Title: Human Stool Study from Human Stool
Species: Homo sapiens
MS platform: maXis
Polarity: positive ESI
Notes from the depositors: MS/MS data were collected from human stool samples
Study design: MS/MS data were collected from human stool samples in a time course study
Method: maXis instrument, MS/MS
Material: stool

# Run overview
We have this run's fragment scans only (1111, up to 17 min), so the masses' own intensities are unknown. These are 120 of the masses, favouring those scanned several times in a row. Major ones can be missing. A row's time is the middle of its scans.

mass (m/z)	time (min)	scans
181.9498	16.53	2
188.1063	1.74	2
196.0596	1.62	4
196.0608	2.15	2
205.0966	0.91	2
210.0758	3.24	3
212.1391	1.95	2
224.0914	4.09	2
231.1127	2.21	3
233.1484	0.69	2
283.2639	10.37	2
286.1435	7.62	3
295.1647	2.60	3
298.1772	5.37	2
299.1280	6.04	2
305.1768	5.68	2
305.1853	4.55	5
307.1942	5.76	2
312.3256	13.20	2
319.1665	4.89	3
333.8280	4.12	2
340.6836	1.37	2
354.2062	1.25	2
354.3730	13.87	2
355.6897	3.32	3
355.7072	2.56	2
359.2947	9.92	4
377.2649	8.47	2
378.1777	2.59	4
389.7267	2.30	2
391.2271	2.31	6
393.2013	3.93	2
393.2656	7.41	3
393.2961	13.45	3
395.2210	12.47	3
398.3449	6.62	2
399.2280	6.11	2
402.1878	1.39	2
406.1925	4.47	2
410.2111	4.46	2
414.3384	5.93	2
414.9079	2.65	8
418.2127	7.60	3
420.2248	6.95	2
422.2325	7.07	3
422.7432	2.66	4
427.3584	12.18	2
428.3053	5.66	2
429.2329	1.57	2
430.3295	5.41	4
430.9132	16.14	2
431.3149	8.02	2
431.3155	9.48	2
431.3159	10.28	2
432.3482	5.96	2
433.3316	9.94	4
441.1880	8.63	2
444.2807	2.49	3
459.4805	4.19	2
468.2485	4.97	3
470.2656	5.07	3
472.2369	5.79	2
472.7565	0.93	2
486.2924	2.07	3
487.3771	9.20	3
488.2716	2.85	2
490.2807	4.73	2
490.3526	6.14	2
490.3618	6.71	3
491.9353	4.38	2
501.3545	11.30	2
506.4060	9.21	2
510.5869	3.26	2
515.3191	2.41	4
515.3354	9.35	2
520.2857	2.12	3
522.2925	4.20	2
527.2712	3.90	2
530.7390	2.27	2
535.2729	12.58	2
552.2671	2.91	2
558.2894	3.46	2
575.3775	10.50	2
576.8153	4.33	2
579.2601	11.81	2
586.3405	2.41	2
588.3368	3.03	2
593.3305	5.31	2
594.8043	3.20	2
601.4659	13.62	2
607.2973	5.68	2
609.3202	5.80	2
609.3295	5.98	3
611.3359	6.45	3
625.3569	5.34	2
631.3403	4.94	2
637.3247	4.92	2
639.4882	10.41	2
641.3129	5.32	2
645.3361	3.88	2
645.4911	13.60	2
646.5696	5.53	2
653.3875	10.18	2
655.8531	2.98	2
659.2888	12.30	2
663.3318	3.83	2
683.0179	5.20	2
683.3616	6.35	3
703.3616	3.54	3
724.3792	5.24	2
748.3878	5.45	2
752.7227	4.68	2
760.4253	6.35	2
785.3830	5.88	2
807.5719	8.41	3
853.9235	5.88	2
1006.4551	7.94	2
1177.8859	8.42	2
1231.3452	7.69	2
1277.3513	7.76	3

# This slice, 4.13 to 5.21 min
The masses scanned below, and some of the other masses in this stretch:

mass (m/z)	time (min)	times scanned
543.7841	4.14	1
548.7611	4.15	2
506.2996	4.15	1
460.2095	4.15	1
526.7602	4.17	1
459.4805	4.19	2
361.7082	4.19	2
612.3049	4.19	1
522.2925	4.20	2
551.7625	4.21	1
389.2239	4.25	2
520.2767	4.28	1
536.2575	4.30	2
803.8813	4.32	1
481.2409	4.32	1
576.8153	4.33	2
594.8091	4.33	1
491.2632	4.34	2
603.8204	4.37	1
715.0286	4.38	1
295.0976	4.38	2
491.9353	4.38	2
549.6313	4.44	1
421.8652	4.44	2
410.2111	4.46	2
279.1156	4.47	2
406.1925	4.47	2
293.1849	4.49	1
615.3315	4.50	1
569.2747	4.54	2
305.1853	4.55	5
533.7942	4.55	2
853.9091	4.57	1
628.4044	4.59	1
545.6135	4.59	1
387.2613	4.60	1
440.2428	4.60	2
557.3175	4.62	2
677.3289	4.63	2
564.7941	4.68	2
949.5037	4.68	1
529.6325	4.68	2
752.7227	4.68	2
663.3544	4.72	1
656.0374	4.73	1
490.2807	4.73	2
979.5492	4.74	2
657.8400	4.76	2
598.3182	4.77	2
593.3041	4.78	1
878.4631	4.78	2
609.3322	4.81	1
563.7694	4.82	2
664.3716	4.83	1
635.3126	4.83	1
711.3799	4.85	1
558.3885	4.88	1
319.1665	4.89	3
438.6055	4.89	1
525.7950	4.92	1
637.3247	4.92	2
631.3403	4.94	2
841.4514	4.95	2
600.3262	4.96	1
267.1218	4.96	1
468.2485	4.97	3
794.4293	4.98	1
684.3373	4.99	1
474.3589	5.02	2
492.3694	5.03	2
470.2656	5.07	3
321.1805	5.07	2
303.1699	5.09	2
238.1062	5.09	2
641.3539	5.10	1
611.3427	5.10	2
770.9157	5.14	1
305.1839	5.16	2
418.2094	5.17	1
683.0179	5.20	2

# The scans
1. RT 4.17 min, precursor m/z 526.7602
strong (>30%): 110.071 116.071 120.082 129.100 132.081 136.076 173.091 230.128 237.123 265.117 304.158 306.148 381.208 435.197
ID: Fragments with one fitting formula: 116.071 C5H10NO2+. No formula scored well. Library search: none.

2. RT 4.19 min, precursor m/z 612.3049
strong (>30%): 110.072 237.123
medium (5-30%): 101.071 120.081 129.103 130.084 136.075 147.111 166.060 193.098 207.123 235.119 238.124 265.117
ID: Fragments with one fitting formula: 129.103 C6H13N2O+, 101.071 C4H9N2O+. No formula scored well. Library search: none.

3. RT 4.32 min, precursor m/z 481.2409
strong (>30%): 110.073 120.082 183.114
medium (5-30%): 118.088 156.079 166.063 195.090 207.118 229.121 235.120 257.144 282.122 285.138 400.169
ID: Fragments with one fitting formula: 118.088 C5H12NO2+. No formula scored well. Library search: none.

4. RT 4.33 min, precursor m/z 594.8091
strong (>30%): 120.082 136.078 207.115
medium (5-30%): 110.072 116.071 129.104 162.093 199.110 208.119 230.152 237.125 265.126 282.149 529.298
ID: Fragments with one fitting formula: 129.104 C6H13N2O+, 116.071 C5H10NO2+. No formula scored well. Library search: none.

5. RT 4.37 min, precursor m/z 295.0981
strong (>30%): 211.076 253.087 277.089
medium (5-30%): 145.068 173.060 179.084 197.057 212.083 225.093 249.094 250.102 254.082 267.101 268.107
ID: Mass differences fit H2O to 277.089, CO to 267.101, C2H2O to 253.087, CH2O2 to 249.094. Formula candidates: C15H19O4S+, score 0.26; C9H20N4O3PS+, score 0.08. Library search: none.

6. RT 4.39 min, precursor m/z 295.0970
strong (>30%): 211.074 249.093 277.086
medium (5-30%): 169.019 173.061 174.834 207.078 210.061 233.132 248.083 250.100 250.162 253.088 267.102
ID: Tentative composition C18H15O4+. Much of the strong signal is not assigned to this ion.

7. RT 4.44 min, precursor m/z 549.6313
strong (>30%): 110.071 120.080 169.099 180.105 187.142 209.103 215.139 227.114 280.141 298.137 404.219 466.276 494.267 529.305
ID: No formula scored well. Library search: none.

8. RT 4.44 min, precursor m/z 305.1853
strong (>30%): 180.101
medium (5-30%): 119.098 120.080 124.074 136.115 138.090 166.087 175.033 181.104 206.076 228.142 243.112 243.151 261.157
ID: The ion is C17H25N2O3+. This scan alone may not settle the call.
Peak assignments:
- 261.157 C15H21N2O2+ loss of C2H4O
- 243.151 C15H19N2O+ loss of C2H6O2
- 243.112 C14H15N2O2+
- 180.101 C10H14NO2+
- 166.087 C9H12NO2+
- 138.090 C8H12NO+
- 124.074 C7H10NO+

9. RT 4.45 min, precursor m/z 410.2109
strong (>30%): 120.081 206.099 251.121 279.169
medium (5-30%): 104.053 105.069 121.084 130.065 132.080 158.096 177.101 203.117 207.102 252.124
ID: [M+H]+ of C20H31N3O4S; a weak lead is Met-Phe-Leu, CSCCC(N)C(=O)NC(Cc1ccccc1)C(=O)NC(CC(C)C)C(=O)O or something close to it.
Peak assignments:
- 279.169 C15H23N2O3+
- 251.121 C13H19N2OS+
- 206.099 C12H16NS+
- 203.117 C12H15N2O+
- 177.101 C10H13N2O+
- 158.096 C11H12N+
- 132.080 C9H10N+
- 130.065 C9H8N+
- 105.069 C8H9+
- 104.053 C4H10NS+

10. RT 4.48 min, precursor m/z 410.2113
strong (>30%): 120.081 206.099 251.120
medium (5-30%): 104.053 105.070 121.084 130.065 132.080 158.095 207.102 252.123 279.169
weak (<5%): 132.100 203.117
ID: [M+H]+ of C20H31N3O4S; a weak lead is Met-Phe-Leu, CSCCC(N)C(=O)NC(Cc1ccccc1)C(=O)NC(CC(C)C)C(=O)O or something close to it.
Peak assignments:
- 279.169 C15H23N2O3+
- 251.120 C13H19N2OS+
- 206.099 C12H16NS+
- 203.117 C12H15N2O+
- 158.095 C11H12N+
- 132.100 C6H14NO2+
- 132.080 C9H10N+
- 130.065 C9H8N+
- 105.070 C8H9+
- 104.053 C4H10NS+

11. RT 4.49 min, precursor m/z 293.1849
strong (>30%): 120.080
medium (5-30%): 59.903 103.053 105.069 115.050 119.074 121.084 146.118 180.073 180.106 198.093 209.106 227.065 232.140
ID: C16H25N2O3+; most likely C16H24N2O3 as [M+H]+. No structure assigned.
Peak assignments:
- 209.106 C14H13N2+
- 198.093 C13H12NO+
- 146.118 C7H16NO2+
- 115.050 C4H7N2O2+
- 105.069 C8H9+
- 103.053 C8H7+

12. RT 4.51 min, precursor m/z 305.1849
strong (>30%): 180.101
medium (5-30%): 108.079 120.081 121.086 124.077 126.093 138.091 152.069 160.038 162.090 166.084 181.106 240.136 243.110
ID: The ion is C17H25N2O3+. This scan alone may not settle the call.
Peak assignments:
- 243.110 C14H15N2O2+
- 240.136 C16H18NO+
- 180.101 C10H14NO2+
- 166.084 C9H12NO2+
- 162.090 C10H12NO+
- 160.038 C9H6NO2+
- 152.069 C8H10NO2+
- 138.091 C8H12NO+
- 124.077 C7H10NO+
- 121.086 C5H13O3+
- 108.079 C7H10N+

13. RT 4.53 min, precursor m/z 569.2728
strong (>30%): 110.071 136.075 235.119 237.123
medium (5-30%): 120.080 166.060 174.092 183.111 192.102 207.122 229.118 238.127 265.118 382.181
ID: No formula scored well. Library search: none.

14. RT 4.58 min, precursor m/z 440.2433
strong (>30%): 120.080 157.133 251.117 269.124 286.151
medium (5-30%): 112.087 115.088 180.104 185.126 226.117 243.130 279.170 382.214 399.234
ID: Fragments with one fitting formula: 115.088 C5H11N2O+. No formula scored well. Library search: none.

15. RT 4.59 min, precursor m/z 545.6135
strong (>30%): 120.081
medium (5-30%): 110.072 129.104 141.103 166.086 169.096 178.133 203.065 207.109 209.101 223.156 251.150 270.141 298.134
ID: Fragments with one fitting formula: 141.103 C7H13N2O+, 129.104 C6H13N2O+. No formula scored well. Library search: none.

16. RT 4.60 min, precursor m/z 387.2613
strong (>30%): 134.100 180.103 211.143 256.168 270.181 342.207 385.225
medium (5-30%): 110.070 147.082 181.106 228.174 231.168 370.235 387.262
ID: Mass differences fit NH3 to 370.235. Formula candidates: C18H35N4O5+, score 0.22. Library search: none.

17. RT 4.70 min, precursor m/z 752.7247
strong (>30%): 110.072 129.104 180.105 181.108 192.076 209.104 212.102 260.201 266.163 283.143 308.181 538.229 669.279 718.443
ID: Tentative composition C51H94NO2+. Much of the strong signal is not assigned to this ion.

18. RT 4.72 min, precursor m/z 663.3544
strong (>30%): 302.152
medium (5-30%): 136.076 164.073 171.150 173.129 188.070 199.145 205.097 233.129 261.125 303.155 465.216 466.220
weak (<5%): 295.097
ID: Likely Tynorphin, CC(C)C(N)C(=O)NC(C(=O)NC(Cc1ccc(O)cc1)C(=O)N1CCCC1C(=O)NC(Cc1c[nH]c2ccccc12)C(=O)O)C(C)C or a close isomer (C35H46N6O7, [M+H]+).
Peak assignments:
- 465.216 C25H29N4O5+
- 205.097 C11H13N2O2+
- 199.145 C10H19N2O2+
- 188.070 C11H10NO2+
- 173.129 C8H17N2O2+
- 171.150 C9H19N2O+
- 136.076 C8H10NO+

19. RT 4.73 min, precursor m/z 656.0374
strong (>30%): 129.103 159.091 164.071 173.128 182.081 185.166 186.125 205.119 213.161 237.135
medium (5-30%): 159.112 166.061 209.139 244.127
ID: Fragments with one fitting formula: 129.103 C6H13N2O+. No formula scored well. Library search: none.

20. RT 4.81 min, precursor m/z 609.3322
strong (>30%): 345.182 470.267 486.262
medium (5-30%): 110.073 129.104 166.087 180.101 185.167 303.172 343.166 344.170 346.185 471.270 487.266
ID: Formula candidates: C38H45N2O5+, score 0.11. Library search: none.

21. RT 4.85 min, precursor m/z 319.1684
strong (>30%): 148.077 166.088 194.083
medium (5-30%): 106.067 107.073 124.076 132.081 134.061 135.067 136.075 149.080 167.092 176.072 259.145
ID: C17H23N2O4+; most likely C17H22N2O4 as [M+H]+. No structure assigned.
Peak assignments:
- 259.145 C15H19N2O2+ loss of C2H4O2
- 194.083 C10H12NO3+
- 176.072 C10H10NO2+
- 148.077 C9H10NO+
- 136.075 C8H10NO+
- 134.061 C8H8NO+
- 132.081 C9H10N+
- 124.076 C7H10NO+

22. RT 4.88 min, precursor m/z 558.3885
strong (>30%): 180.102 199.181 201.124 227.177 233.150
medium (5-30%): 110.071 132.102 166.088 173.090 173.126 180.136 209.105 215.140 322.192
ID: C27H52N5O7+; most likely C27H51N5O7 as [M+H]+. No structure assigned. This scan alone may not settle the call.
Peak assignments:
- 209.105 C14H13N2+
- 201.124 C9H17N2O3+
- 199.181 C11H23N2O+
- 180.102 C10H14NO2+
- 132.102 C6H14NO2+
- 110.071 C5H8N3+

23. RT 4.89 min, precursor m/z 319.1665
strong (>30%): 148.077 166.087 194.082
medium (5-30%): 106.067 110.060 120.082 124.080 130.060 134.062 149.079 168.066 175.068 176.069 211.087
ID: C17H23N2O4+; most likely C17H22N2O4 as [M+H]+. No structure assigned. This scan alone may not settle the call.
Peak assignments:
- 194.082 C10H12NO3+
- 176.069 C10H10NO2+
- 168.066 C8H10NO3+
- 166.087 C9H12NO2+
- 148.077 C9H10NO+
- 110.060 C6H8NO+
- 106.067 C7H8N+

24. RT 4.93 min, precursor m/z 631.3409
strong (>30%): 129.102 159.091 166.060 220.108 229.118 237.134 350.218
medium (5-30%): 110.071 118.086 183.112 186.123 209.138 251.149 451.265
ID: Fragments with one fitting formula: 118.086 C5H12NO2+. No formula scored well. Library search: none.

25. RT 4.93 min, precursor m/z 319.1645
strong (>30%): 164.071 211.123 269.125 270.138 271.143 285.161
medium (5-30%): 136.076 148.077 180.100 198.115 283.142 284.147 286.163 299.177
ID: C17H23N2O4+; most likely C17H22N2O4 as [M+H]+. No structure assigned. This scan alone may not settle the call.
Peak assignments:
- 283.142 C17H19N2O2+ loss of 2 H2O
- 271.143 C16H19N2O2+ loss of CH4O2
- 269.125 C16H17N2O2+
- 211.123 C14H15N2+
- 180.100 C10H14NO2+
- 164.071 C9H10NO2+
- 136.076 C8H10NO+

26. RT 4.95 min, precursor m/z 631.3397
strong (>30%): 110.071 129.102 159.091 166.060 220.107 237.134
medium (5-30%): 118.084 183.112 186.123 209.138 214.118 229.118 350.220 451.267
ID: Fragments with one fitting formula: 118.084 C5H12NO2+. No formula scored well. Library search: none.

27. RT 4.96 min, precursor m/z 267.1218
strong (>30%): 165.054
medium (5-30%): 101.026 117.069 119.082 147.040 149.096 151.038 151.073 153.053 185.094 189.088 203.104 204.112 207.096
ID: Tentative composition C14H19O5+.
Peak assignments:
- 203.104 C13H15O2+ loss of CH2O2 + H2O
- 189.088 C12H13O2+ loss of C2H6O3
- 185.094 C13H13O+
- 165.054 C9H9O3+
- 153.053 C8H9O3+
- 151.073 C9H11O2+
- 151.038 C8H7O3+
- 149.096 C10H13O+
- 117.069 C9H9+

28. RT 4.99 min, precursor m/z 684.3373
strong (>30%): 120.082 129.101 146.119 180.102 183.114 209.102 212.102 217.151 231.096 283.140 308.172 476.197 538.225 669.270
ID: Fragments with one fitting formula: 146.119 C7H16NO2+. No formula scored well. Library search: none.

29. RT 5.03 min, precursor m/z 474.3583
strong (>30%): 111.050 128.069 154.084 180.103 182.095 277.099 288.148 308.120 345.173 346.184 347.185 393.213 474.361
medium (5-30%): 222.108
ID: Tentative composition C29H48NO4+. This ion alone may not settle the call. Much of the strong signal is not assigned to this ion.

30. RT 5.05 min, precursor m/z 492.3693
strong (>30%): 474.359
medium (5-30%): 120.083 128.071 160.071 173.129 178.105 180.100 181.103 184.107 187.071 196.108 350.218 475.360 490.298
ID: C29H50NO5+; most likely C29H49NO5 as [M+H]+. No structure assigned. This scan alone may not settle the call.
Peak assignments:
- 474.359 C29H48NO4+ loss of H2O
- 180.100 C10H14NO2+
- 178.105 C7H16NO4+
- 128.071 C6H10NO2+

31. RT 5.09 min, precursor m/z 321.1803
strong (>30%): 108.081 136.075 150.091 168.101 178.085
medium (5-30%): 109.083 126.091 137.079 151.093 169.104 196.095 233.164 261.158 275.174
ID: C17H25N2O4+; most likely C17H24N2O4 as [M+H]+. No structure assigned.
Peak assignments:
- 275.174 C16H23N2O2+ loss of CH2O2
- 261.158 C15H21N2O2+ loss of C2H4O2
- 233.164 C14H21N2O+ loss of C3H4O3
- 196.095 C10H14NO3+
- 178.085 C10H12NO2+
- 168.101 C9H14NO2+
- 150.091 C9H12NO+
- 136.075 C8H10NO+
- 126.091 C7H12NO+
- 108.081 C7H10N+

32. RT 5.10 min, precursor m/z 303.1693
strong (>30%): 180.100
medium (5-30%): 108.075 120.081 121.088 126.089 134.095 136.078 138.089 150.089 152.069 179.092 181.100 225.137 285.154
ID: Elutes with scan 31, and together they fit one molecule, C17H24N2O4, as [M+H]+ there and [M+H-H2O]+ here. The ion is then C17H23N2O3+.
Peak assignments:
- 225.137 C15H17N2+ loss of C2H6O3
- 181.100 C14H13+
- 180.100 C10H14NO2+
- 152.069 C8H10NO2+
- 150.089 C9H12NO+
- 134.095 C9H12N+
- 126.089 C7H12NO+

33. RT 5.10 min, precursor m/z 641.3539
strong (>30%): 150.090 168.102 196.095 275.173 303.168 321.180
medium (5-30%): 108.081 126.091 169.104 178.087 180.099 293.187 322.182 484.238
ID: Appears at about the same time as scan 31, and the two masses fit one molecule, C17H24N2O4, as [M+H]+ there and [2M+H]+ here. So this ion is probably C34H49N4O8+.
Peak assignments:
- 484.238 C26H34N3O6+
- 196.095 C10H14NO3+
- 178.087 C10H12NO2+
- 168.102 C9H14NO2+
- 150.090 C9H12NO+
- 126.091 C7H12NO+
- 108.081 C7H10N+

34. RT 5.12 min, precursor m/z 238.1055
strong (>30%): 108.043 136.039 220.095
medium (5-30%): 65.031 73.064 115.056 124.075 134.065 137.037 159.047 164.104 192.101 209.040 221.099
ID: C12H16NO4+; most likely C12H15NO4 as [M+H]+. No structure assigned.
Peak assignments:
- 220.095 C12H14NO3+ loss of H2O
- 192.101 C11H14NO2+ loss of CH2O2
- 136.039 C7H6NO2+
- 124.075 C7H10NO+
- 108.043 C6H6NO+
- 73.064 C4H9O+

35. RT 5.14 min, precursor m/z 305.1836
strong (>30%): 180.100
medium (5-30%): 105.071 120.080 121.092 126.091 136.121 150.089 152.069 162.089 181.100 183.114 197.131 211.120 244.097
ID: Formula candidates: C17H25N2O3+, score 0.10. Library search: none.

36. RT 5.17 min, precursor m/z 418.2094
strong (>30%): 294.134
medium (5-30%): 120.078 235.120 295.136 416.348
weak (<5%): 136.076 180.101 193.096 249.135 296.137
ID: No formula scored well. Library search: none.

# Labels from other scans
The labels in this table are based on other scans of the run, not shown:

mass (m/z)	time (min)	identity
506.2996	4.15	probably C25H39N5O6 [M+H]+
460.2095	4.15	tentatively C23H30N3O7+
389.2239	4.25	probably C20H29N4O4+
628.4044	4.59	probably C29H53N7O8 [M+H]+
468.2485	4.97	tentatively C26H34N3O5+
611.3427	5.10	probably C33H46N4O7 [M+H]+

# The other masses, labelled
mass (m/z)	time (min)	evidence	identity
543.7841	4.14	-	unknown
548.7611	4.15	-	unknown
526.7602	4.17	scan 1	unknown
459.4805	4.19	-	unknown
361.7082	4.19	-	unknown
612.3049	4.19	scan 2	unknown
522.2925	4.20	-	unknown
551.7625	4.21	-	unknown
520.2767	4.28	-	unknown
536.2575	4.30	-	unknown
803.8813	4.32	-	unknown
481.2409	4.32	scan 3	unknown
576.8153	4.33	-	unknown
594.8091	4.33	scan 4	unknown
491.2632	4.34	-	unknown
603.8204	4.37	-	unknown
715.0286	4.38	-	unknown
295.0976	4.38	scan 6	tentatively C18H15O4+ (the spectrum may be mixed)
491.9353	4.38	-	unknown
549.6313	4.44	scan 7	unknown
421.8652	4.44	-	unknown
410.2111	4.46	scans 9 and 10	tentatively Met-Phe-Leu or an isomer, C20H31N3O4S [M+H]+
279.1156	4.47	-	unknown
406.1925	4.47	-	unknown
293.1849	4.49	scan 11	probably C16H24N2O3 [M+H]+
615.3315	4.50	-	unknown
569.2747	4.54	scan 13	unknown
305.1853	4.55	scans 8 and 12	probably C17H25N2O3+
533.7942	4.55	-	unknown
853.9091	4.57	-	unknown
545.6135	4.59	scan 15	unknown
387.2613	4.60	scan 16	unknown
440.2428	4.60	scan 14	unknown
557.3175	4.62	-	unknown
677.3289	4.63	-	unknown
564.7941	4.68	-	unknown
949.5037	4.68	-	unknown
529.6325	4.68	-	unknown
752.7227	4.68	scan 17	tentatively C51H94NO2+ (the spectrum may be mixed)
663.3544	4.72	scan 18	likely Tynorphin or an isomer, C35H46N6O7 [M+H]+
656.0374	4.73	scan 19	unknown
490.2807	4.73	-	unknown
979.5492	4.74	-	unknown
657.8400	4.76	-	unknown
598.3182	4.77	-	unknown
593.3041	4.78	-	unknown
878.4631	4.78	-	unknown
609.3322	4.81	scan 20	unknown
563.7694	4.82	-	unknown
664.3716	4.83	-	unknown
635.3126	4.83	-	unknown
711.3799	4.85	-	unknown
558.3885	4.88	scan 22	probably C27H51N5O7 [M+H]+
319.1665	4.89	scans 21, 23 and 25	probably C17H22N2O4 [M+H]+
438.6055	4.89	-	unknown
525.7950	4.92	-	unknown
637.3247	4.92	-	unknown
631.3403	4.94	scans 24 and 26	unknown
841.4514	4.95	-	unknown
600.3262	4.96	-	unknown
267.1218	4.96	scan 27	tentatively C14H19O5+
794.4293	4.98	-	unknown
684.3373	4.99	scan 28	unknown
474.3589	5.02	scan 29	tentatively C29H48NO4+ (the spectrum may be mixed)
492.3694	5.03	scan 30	probably C29H49NO5 [M+H]+
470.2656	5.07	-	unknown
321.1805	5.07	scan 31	probably C17H24N2O4 [M+H]+
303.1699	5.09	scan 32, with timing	probably [M+H-H2O]+ of the molecule that gives 321.1805 (C17H24N2O4)
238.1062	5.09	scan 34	probably C12H15NO4 [M+H]+
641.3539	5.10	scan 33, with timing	probably [2M+H]+ of the molecule that gives 321.1805 (C17H24N2O4)
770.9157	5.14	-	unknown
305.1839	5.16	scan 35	unknown
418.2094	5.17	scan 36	unknown
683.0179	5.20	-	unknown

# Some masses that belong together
- At 5.07 min, 3 masses probably come from one molecule, C17H24N2O4: 321.1805 [M+H]+, 303.1699 [M+H-H2O]+ and 641.3539 [2M+H]+.